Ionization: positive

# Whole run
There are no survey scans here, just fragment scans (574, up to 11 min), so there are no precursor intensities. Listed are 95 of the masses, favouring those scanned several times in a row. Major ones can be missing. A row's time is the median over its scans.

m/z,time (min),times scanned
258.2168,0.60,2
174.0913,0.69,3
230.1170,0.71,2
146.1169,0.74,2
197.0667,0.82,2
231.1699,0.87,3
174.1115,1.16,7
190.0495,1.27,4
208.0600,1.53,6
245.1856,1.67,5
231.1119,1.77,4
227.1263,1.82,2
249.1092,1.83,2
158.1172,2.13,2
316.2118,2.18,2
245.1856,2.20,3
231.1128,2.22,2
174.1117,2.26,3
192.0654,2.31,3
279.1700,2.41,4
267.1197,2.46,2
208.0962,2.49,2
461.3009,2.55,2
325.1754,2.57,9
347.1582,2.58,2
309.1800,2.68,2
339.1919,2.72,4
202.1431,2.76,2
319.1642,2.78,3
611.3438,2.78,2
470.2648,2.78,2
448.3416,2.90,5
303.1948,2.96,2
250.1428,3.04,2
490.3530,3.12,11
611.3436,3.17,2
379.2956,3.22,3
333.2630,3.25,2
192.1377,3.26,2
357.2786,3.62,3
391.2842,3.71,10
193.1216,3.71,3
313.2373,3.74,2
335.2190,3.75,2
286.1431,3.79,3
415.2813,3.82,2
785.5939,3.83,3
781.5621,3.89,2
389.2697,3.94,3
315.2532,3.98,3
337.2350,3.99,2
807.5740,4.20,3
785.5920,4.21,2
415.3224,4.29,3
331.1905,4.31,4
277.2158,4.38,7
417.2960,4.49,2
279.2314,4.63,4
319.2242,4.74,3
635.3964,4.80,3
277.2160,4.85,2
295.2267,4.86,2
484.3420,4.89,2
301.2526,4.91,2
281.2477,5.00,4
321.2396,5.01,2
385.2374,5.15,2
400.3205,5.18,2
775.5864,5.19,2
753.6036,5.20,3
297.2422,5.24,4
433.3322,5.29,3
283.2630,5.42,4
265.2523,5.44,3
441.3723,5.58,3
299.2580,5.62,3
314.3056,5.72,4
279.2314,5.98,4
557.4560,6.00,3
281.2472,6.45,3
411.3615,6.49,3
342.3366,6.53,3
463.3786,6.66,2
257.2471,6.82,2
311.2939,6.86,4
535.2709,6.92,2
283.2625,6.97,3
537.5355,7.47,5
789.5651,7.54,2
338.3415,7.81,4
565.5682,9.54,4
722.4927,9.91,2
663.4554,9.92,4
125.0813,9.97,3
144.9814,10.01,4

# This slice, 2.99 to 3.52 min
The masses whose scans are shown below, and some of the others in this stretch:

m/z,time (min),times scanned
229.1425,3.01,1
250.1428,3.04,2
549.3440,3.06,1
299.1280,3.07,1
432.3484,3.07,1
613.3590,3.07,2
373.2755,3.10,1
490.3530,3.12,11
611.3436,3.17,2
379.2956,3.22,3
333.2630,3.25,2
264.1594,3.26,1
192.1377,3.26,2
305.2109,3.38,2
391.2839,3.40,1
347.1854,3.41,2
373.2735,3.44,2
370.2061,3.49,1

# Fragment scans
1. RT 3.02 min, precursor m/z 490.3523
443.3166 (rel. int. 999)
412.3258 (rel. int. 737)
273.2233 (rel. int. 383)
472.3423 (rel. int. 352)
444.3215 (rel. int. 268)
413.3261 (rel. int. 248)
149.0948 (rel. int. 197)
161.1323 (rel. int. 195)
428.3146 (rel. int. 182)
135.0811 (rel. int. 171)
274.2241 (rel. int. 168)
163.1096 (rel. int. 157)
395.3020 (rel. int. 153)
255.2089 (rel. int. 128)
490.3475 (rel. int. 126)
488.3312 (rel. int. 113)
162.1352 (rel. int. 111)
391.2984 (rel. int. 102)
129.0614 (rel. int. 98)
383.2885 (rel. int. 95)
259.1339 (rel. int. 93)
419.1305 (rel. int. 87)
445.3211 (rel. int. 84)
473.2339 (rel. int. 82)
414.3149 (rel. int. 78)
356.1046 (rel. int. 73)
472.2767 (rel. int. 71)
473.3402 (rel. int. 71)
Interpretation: C29H48NO5+; most likely C29H47NO5 as [M+H]+. No structure assigned. (p = 0.91). Likely class: Steroids and steroid derivatives.
Fragment ions: 135.0811 = C9H11O+; 149.0948 = C10H13O+; 161.1323 = C12H17+; 255.2089 = C19H27+; 259.1339 = C16H19O3+; 391.2984 = C28H39O+; 395.3020 = C23H41NO4+•; 413.3261 = C24H45O5+ (loss of C5H3N); 428.3146 = C27H42NO3+ (loss of C2H6O2); 443.3166 = C28H43O4+ (loss of CH5NO); 472.3423 = C29H46NO4+ (loss of H2O); 490.3475 = precursor

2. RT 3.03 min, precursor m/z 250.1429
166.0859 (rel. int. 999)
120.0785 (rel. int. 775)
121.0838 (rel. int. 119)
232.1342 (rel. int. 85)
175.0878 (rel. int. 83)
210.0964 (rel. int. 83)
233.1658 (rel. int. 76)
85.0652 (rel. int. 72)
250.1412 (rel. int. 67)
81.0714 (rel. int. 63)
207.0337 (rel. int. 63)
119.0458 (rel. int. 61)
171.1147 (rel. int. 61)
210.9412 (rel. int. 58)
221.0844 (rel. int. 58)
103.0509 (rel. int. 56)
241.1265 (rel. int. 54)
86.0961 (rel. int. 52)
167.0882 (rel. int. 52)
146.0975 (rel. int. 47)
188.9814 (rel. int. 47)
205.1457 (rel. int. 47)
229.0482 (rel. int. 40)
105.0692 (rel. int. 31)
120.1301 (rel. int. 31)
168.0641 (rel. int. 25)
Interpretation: The ion is C14H20NO3+. This scan alone may not settle the call. (p = 0.94).
Fragment ions: 85.0652 = C5H9O+ (loss of C9H11NO2); 86.0961 = C5H12N+ (loss of C9H8O3); 166.0859 = C9H12NO2+ (loss of C5H8O); 232.1342 = C14H18NO2+ (loss of H2O); 250.1412 = precursor

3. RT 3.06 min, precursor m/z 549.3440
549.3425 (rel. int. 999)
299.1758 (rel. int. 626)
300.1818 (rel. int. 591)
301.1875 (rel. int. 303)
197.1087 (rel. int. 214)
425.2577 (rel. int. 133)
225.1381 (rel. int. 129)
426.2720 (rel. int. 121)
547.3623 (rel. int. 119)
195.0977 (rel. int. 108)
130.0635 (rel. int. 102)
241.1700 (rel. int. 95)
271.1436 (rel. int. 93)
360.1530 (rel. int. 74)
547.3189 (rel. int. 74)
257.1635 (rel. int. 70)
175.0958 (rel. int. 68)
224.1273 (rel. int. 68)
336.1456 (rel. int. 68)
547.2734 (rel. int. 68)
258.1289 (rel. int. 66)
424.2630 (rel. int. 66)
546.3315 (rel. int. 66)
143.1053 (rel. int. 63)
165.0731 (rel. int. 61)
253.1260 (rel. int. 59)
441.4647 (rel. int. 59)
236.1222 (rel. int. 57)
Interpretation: Unassigned.

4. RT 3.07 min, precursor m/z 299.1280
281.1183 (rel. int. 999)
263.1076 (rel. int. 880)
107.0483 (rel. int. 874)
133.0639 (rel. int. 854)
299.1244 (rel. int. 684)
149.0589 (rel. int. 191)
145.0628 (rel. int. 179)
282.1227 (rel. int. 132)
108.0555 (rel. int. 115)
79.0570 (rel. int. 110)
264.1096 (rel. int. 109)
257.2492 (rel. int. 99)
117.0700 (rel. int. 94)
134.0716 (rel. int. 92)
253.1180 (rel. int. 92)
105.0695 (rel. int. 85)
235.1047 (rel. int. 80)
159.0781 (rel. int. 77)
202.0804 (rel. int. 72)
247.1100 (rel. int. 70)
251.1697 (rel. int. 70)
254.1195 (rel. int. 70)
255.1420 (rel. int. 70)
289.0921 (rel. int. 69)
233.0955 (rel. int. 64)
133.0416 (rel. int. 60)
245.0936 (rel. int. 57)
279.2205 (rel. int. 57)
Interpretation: Level 3: C18H18O4 | [M+H]+ | Enterolactone or isomer | O=C1OCC(Cc2cccc(O)c2)C1Cc1cccc(O)c1.
Fragment ions: 105.0695 = C8H9+ (loss of C10H10O4); 107.0483 = C7H7O+ (loss of C11H12O3); 133.0639 = C9H9O+ (loss of C9H10O3); 149.0589 = C9H9O2+ (loss of C9H10O2); 263.1076 = C18H15O2+ (loss of 2 H2O); 281.1183 = C18H17O3+ (loss of H2O); 299.1244 = precursor

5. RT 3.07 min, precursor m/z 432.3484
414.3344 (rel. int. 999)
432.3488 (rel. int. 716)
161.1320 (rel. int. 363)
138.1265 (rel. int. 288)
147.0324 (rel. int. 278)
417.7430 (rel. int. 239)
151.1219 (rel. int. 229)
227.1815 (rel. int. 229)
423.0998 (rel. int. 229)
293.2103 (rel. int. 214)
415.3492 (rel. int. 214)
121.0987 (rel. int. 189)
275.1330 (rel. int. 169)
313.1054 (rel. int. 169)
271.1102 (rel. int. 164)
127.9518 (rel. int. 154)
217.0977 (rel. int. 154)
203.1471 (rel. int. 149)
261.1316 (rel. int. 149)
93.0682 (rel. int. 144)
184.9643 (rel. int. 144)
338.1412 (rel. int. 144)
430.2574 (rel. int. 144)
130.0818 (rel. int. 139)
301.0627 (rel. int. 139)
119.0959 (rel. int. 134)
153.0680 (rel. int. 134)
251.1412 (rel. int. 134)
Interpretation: Tentative composition C27H46NO3+. Some main peaks are unassigned, so the spectrum may be mixed.

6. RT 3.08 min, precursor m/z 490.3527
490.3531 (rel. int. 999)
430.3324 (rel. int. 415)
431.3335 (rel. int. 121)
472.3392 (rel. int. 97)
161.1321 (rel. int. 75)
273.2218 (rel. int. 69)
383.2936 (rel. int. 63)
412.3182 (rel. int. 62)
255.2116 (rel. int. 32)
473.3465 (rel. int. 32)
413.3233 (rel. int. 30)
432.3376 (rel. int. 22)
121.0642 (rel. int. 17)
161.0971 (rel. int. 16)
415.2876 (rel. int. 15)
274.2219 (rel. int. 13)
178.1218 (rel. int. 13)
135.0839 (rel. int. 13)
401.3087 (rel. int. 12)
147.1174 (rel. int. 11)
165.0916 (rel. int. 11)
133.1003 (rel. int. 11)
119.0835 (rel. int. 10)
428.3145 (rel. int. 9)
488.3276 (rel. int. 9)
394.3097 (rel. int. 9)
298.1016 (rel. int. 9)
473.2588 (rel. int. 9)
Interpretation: The ion is C29H48NO5+. (p = 1.00). Likely class: Steroids and steroid derivatives.
Fragment ions: 121.0642 = C8H9O+; 161.1321 = C12H17+; 255.2116 = C19H27+; 273.2218 = C19H29O+; 383.2936 = C26H39O2+ (loss of C3H9NO3); 430.3324 = C27H44NO3+ (loss of C2H4O2); 472.3392 = C29H46NO4+ (loss of H2O); 490.3531 = precursor

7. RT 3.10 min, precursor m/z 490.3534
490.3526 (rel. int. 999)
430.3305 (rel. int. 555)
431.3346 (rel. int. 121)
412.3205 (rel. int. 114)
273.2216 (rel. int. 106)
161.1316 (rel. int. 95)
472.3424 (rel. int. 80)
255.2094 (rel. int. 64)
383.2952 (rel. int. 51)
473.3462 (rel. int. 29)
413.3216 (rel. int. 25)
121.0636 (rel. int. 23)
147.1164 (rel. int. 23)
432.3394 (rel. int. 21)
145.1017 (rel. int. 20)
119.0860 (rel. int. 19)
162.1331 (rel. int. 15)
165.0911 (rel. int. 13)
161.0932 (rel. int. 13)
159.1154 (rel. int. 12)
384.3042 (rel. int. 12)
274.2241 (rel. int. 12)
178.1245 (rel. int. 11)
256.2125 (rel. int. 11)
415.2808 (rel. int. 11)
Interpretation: The ion is C29H48NO5+. (p = 1.00).
Fragment ions: 121.0636 = C8H9O+; 147.1164 = C11H15+; 161.1316 = C12H17+; 255.2094 = C19H27+; 273.2216 = C19H29O+; 383.2952 = C26H39O2+ (loss of C3H9NO3); 412.3205 = C27H42NO2+ (loss of C2H6O3); 430.3305 = C27H44NO3+ (loss of C2H4O2); 472.3424 = C29H46NO4+ (loss of H2O); 490.3526 = precursor

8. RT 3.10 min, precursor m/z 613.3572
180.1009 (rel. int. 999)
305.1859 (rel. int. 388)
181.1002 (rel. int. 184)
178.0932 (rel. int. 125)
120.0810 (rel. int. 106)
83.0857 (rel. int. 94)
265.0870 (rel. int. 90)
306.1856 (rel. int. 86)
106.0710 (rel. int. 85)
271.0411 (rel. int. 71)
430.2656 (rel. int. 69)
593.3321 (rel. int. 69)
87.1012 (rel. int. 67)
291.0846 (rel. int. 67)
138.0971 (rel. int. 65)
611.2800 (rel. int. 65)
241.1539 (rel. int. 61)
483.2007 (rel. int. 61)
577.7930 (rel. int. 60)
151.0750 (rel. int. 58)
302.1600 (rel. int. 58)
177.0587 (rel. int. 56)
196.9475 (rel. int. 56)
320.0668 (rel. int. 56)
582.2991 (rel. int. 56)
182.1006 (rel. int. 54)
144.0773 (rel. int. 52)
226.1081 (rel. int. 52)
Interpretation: Fragments with one fitting formula: 120.0810 C8H10N+, 83.0857 C6H11+.

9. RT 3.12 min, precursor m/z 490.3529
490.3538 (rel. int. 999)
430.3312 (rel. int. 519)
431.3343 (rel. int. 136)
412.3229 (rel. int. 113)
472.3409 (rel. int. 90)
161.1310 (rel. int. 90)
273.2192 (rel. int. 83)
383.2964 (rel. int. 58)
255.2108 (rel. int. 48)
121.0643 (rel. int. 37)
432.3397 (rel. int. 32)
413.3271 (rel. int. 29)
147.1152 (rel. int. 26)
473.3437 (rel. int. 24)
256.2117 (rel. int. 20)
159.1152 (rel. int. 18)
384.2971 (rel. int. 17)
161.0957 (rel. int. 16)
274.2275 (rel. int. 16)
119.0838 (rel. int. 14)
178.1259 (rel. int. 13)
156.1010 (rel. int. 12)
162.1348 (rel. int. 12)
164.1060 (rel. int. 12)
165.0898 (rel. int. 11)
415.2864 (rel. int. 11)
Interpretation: C29H48NO5+; most likely C29H47NO5 as [M+H]+. No structure assigned. (p = 0.94). Likely class: Steroids and steroid derivatives.
Fragment ions: 121.0643 = C8H9O+; 255.2108 = C19H27+; 273.2192 = C19H29O+; 383.2964 = C26H39O2+ (loss of C3H9NO3); 412.3229 = C27H42NO2+ (loss of C2H6O3); 430.3312 = C27H44NO3+ (loss of C2H4O2); 472.3409 = C29H46NO4+ (loss of H2O); 490.3538 = precursor
Ranked candidates for C29H47NO5 [M+H]+: CC(=O)OC1CC(CO)CNC12OC1CC3C4CCC5CC(O)CCC5(C)C4CCC3(C)C1C2C (in silico) (0.15); CC(=O)OC1CCC2(C)C(CCC3C2CCC2(C)C3CC3OC4(NCC(CO)CC4O)C(C)C32)C1 (in silico) (0.03); not listed (0.82)

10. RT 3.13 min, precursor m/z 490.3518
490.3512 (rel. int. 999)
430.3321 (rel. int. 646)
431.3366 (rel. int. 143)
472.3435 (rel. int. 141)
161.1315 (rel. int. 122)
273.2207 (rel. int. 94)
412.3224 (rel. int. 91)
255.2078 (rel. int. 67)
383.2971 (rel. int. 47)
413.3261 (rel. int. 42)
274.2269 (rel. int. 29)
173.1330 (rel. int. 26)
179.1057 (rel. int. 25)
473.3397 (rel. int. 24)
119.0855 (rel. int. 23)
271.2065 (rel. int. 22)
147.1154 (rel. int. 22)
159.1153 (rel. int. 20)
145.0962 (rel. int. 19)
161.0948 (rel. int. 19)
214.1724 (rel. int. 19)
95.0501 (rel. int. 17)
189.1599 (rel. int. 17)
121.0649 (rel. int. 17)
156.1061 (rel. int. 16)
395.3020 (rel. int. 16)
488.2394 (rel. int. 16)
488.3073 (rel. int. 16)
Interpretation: C29H48NO5+; most likely C29H47NO5 as [M+H]+. No structure assigned. (p = 0.92). Likely class: Steroids and steroid derivatives.
Fragment ions: 161.1315 = C12H17+; 273.2207 = C19H29O+; 412.3224 = C27H42NO2+ (loss of C2H6O3); 430.3321 = C27H44NO3+ (loss of C2H4O2); 472.3435 = C29H46NO4+ (loss of H2O); 490.3512 = precursor
Ranked candidates for C29H47NO5 [M+H]+: CC(=O)OC1CC(CO)CNC12OC1CC3C4CCC5CC(O)CCC5(C)C4CCC3(C)C1C2C (in silico) (0.15); CC(=O)OC1CCC2(C)C(CCC3C2CCC2(C)C3CC3OC4(NCC(CO)CC4O)C(C)C32)C1 (in silico) (0.03); not listed (0.82)

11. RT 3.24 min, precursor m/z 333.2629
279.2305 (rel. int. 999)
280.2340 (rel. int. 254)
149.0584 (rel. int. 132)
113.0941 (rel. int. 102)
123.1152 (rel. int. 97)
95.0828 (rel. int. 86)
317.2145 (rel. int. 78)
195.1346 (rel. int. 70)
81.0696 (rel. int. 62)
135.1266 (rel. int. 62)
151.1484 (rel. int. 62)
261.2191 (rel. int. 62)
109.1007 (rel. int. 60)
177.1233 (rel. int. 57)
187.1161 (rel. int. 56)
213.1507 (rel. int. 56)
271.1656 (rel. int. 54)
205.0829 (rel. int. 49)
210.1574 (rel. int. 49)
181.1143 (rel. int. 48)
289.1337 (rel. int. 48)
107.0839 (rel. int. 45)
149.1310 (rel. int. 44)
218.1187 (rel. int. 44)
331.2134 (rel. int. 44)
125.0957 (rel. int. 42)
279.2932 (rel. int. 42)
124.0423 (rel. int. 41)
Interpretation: C18H37O5+; most likely C18H36O5 as [M+H]+. No structure assigned. (p = 0.81).
Fragment ions: 81.0696 = C6H9+; 109.1007 = C8H13+; 125.0957 = C8H13O+; 151.1484 = C11H19+; 279.2305 = C18H31O2+ (loss of 3 H2O)
Ranked candidates for C18H36O5 [M+H]+: Isophloionolic acid, O=C(O)CCCCCCCC(O)C(O)CCCCCCCCO (0.19); 9,10,13-trihydroxystearic acid, CCCCCC(O)CCC(O)C(O)CCCCCCCC(=O)O (0.04); 9,10,12-trihydroxyoctadecanoic acid, CCCCCCC(O)CC(O)C(O)CCCCCCCC(=O)O (0.03); not listed (0.74)

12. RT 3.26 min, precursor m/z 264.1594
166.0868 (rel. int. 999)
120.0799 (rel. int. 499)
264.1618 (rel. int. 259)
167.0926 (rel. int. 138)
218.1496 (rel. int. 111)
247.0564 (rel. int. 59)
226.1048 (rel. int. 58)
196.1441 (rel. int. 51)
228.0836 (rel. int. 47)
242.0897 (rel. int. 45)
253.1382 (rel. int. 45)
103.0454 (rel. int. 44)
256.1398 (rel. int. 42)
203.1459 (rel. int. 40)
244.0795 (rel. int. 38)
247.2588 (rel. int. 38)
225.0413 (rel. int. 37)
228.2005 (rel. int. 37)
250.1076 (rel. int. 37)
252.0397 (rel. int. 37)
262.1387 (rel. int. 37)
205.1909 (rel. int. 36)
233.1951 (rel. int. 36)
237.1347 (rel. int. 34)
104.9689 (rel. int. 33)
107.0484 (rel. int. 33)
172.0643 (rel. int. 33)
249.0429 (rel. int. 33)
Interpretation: C15H22NO3+; most likely C15H21NO3 as [M+H]+. No structure assigned. This scan alone may not settle the call. (p = 0.92).
Fragment ions: 120.0799 = C8H10N+ (loss of C7H12O3); 166.0868 = C9H12NO2+ (loss of C6H10O); 264.1618 = precursor
Ranked candidates for C15H21NO3 [M+H]+: Phe-C6:0, CCCCCC(=O)NC(Cc1ccccc1)C(=O)O (0.25); 2-(4-methylpentanoylamino)-3-phenylpropanoic acid, CC(C)CCC(=O)NC(Cc1ccccc1)C(=O)O (0.06); not listed (0.69)

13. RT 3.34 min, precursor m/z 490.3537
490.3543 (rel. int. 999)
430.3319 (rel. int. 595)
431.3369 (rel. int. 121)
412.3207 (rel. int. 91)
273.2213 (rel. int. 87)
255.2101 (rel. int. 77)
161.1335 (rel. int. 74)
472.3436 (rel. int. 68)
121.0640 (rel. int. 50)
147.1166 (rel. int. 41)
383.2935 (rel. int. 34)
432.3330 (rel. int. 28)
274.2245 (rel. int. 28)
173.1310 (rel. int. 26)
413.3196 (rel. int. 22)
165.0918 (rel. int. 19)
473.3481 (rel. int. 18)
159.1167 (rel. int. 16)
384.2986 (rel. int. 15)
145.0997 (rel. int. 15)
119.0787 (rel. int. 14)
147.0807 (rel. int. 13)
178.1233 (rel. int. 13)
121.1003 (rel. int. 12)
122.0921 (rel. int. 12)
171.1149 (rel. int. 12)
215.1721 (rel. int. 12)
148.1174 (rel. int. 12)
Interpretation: C29H48NO5+; most likely C29H47NO5 as [M+H]+. No structure assigned. (p = 0.92).
Fragment ions: 121.0640 = C8H9O+; 147.1166 = C11H15+; 255.2101 = C19H27+; 273.2213 = C19H29O+; 383.2935 = C26H39O2+ (loss of C3H9NO3); 412.3207 = C27H42NO2+ (loss of C2H6O3); 430.3319 = C27H44NO3+ (loss of C2H4O2); 472.3436 = C29H46NO4+ (loss of H2O); 490.3543 = precursor
Ranked candidates for C29H47NO5 [M+H]+: CC(=O)OC1CC(CO)CNC12OC1CC3C4CCC5CC(O)CCC5(C)C4CCC3(C)C1C2C (in silico) (0.15); CC(=O)OC1CCC2(C)C(CCC3C2CCC2(C)C3CC3OC4(NCC(CO)CC4O)C(C)C32)C1 (in silico) (0.03); not listed (0.82)

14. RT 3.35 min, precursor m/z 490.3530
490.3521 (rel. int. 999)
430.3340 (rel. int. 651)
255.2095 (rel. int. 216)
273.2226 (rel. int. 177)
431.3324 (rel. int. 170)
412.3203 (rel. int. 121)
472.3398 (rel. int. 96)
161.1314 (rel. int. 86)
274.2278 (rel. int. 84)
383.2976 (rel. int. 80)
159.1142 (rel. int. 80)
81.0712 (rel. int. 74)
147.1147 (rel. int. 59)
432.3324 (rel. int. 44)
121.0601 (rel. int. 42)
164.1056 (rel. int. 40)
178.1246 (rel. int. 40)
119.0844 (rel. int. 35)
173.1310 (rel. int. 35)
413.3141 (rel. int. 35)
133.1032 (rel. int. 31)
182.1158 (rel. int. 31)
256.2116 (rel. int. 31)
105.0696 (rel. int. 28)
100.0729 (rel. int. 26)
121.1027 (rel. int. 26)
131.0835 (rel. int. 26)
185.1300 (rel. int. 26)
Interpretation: C29H48NO5+; most likely C29H47NO5 as [M+H]+. No structure assigned. (p = 0.91). Likely class: Steroids and steroid derivatives.
Fragment ions: 105.0696 = C8H9+; 119.0844 = C9H11+; 161.1314 = C12H17+; 255.2095 = C19H27+; 273.2226 = C19H29O+; 412.3203 = C27H42NO2+ (loss of C2H6O3); 430.3340 = C27H44NO3+ (loss of C2H4O2); 472.3398 = C29H46NO4+ (loss of H2O); 490.3521 = precursor
Ranked candidates for C29H47NO5 [M+H]+: CC(=O)OC1CC(CO)CNC12OC1CC3C4CCC5CC(O)CCC5(C)C4CCC3(C)C1C2C (in silico) (0.15); CC(=O)OC1CCC2(C)C(CCC3C2CCC2(C)C3CC3OC4(NCC(CO)CC4O)C(C)C32)C1 (in silico) (0.03); not listed (0.82)

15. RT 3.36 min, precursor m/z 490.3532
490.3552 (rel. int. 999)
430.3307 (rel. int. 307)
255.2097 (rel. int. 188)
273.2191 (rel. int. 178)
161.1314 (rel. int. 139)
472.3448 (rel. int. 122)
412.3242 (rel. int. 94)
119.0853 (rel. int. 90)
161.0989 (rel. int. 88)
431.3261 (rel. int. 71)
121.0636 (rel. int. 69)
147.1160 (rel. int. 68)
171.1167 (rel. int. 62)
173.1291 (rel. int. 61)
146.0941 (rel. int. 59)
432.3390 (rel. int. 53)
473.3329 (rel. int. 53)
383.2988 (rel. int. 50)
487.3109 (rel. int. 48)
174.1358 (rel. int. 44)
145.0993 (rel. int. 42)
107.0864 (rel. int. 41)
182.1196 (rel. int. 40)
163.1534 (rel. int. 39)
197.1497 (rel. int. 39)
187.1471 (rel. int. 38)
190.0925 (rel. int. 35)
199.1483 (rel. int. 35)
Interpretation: The ion is C29H48NO5+. (p = 0.95).
Fragment ions: 107.0864 = C8H11+; 119.0853 = C9H11+; 121.0636 = C8H9O+; 147.1160 = C11H15+; 161.1314 = C12H17+; 171.1167 = C13H15+; 187.1471 = C14H19+; 199.1483 = C15H19+; 255.2097 = C19H27+; 273.2191 = C19H29O+; 430.3307 = C27H44NO3+ (loss of C2H4O2); 472.3448 = C29H46NO4+ (loss of H2O); 490.3552 = precursor

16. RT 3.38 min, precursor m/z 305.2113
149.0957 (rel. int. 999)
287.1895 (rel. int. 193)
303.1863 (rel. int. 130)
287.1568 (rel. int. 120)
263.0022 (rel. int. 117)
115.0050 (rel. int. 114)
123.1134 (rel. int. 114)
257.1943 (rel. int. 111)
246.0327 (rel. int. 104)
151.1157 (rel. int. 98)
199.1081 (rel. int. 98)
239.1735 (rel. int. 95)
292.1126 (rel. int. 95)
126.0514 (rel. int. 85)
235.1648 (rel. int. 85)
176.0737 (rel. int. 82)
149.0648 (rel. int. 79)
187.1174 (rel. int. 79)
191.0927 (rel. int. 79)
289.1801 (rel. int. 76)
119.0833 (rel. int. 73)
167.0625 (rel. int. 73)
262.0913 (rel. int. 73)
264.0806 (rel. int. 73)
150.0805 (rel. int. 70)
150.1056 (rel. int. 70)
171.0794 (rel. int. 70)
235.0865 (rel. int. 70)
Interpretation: The ion is C19H29O3+.

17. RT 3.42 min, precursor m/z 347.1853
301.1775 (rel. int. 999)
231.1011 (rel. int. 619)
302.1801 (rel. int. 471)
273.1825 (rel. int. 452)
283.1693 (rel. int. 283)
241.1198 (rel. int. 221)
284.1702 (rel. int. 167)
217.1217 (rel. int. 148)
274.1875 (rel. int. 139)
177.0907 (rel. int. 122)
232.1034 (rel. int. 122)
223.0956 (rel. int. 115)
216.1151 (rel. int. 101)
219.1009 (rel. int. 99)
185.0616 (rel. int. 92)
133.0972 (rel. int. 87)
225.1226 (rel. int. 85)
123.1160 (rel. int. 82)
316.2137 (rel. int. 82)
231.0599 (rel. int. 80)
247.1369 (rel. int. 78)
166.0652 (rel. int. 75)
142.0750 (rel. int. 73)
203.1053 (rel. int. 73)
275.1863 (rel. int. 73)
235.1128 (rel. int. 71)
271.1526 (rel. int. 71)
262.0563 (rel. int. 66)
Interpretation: The ion is C20H27O5+. (p = 1.00).
Fragment ions: 123.1160 = C9H15+; 177.0907 = C11H13O2+ (loss of C9H14O3); 203.1053 = C13H15O2+ (loss of C7H12O3); 216.1151 = C14H16O2+•; 217.1217 = C14H17O2+ (loss of C6H10O3); 219.1009 = C13H15O3+ (loss of C7H12O2); 223.0956 = C12H15O4+ (loss of C8H12O); 231.1011 = C14H15O3+ (loss of C6H12O2); 235.1128 = C17H15O+; 271.1526 = C14H23O5+ (loss of C6H4); 283.1693 = C19H23O2+ (loss of CH2O2 + H2O); 301.1775 = C19H25O3+ (loss of CH2O2)

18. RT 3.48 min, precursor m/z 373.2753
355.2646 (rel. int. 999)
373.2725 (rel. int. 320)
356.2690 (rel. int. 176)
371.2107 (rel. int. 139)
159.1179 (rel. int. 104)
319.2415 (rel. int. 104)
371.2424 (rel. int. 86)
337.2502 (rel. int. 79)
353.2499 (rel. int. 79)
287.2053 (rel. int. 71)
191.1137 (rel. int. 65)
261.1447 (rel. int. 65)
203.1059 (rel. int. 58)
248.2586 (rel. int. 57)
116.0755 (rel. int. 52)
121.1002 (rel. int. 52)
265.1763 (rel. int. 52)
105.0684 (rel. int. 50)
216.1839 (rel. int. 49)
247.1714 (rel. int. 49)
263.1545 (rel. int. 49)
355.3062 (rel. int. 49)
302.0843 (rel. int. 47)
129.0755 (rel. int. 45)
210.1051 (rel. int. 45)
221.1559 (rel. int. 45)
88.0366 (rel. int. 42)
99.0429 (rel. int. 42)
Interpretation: The ion is C24H37O3+. (p = 0.94).
Fragment ions: 99.0429 = C5H7O2+; 121.1002 = C9H13+; 203.1059 = C13H15O2+ (loss of C11H22O); 319.2415 = C24H31+ (loss of 3 H2O); 337.2502 = C24H33O+ (loss of 2 H2O); 355.2646 = C24H35O2+ (loss of H2O); 373.2725 = precursor

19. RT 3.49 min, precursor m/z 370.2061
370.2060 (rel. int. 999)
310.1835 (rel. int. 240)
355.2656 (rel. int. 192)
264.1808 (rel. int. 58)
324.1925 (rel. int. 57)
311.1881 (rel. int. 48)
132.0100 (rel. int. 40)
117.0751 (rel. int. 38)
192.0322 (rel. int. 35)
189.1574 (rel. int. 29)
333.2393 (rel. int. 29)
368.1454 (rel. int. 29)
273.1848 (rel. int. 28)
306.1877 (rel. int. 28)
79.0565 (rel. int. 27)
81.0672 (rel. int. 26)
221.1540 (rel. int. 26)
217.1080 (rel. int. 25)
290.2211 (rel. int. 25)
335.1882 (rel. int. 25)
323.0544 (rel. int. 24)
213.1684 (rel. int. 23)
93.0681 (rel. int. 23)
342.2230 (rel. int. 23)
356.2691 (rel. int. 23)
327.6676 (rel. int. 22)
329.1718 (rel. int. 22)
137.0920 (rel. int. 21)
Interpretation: Tentative composition C19H32NO4S+. This scan alone may not settle the call.

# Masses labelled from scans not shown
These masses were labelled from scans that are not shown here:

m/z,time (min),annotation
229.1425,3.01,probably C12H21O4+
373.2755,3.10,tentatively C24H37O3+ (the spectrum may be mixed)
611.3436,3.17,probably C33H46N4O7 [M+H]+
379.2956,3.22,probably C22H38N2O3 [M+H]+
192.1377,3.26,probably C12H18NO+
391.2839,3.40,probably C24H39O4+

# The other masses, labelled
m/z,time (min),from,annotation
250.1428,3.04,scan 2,probably C14H20NO3+
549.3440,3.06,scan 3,no label
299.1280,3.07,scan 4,"tentatively Enterolactone or an isomer, C18H18O4 [M+H]+"
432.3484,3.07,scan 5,tentatively C27H46NO3+ (the spectrum may be mixed)
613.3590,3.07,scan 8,no label
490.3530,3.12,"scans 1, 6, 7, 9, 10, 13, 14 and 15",probably C29H47NO5 [M+H]+
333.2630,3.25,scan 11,probably C18H36O5 [M+H]+
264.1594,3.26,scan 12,probably C15H21NO3 [M+H]+
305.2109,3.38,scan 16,probably C19H29O3+
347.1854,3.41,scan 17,C20H27O5+
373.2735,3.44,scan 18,C24H37O3+
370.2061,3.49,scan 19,tentatively C19H32NO4S+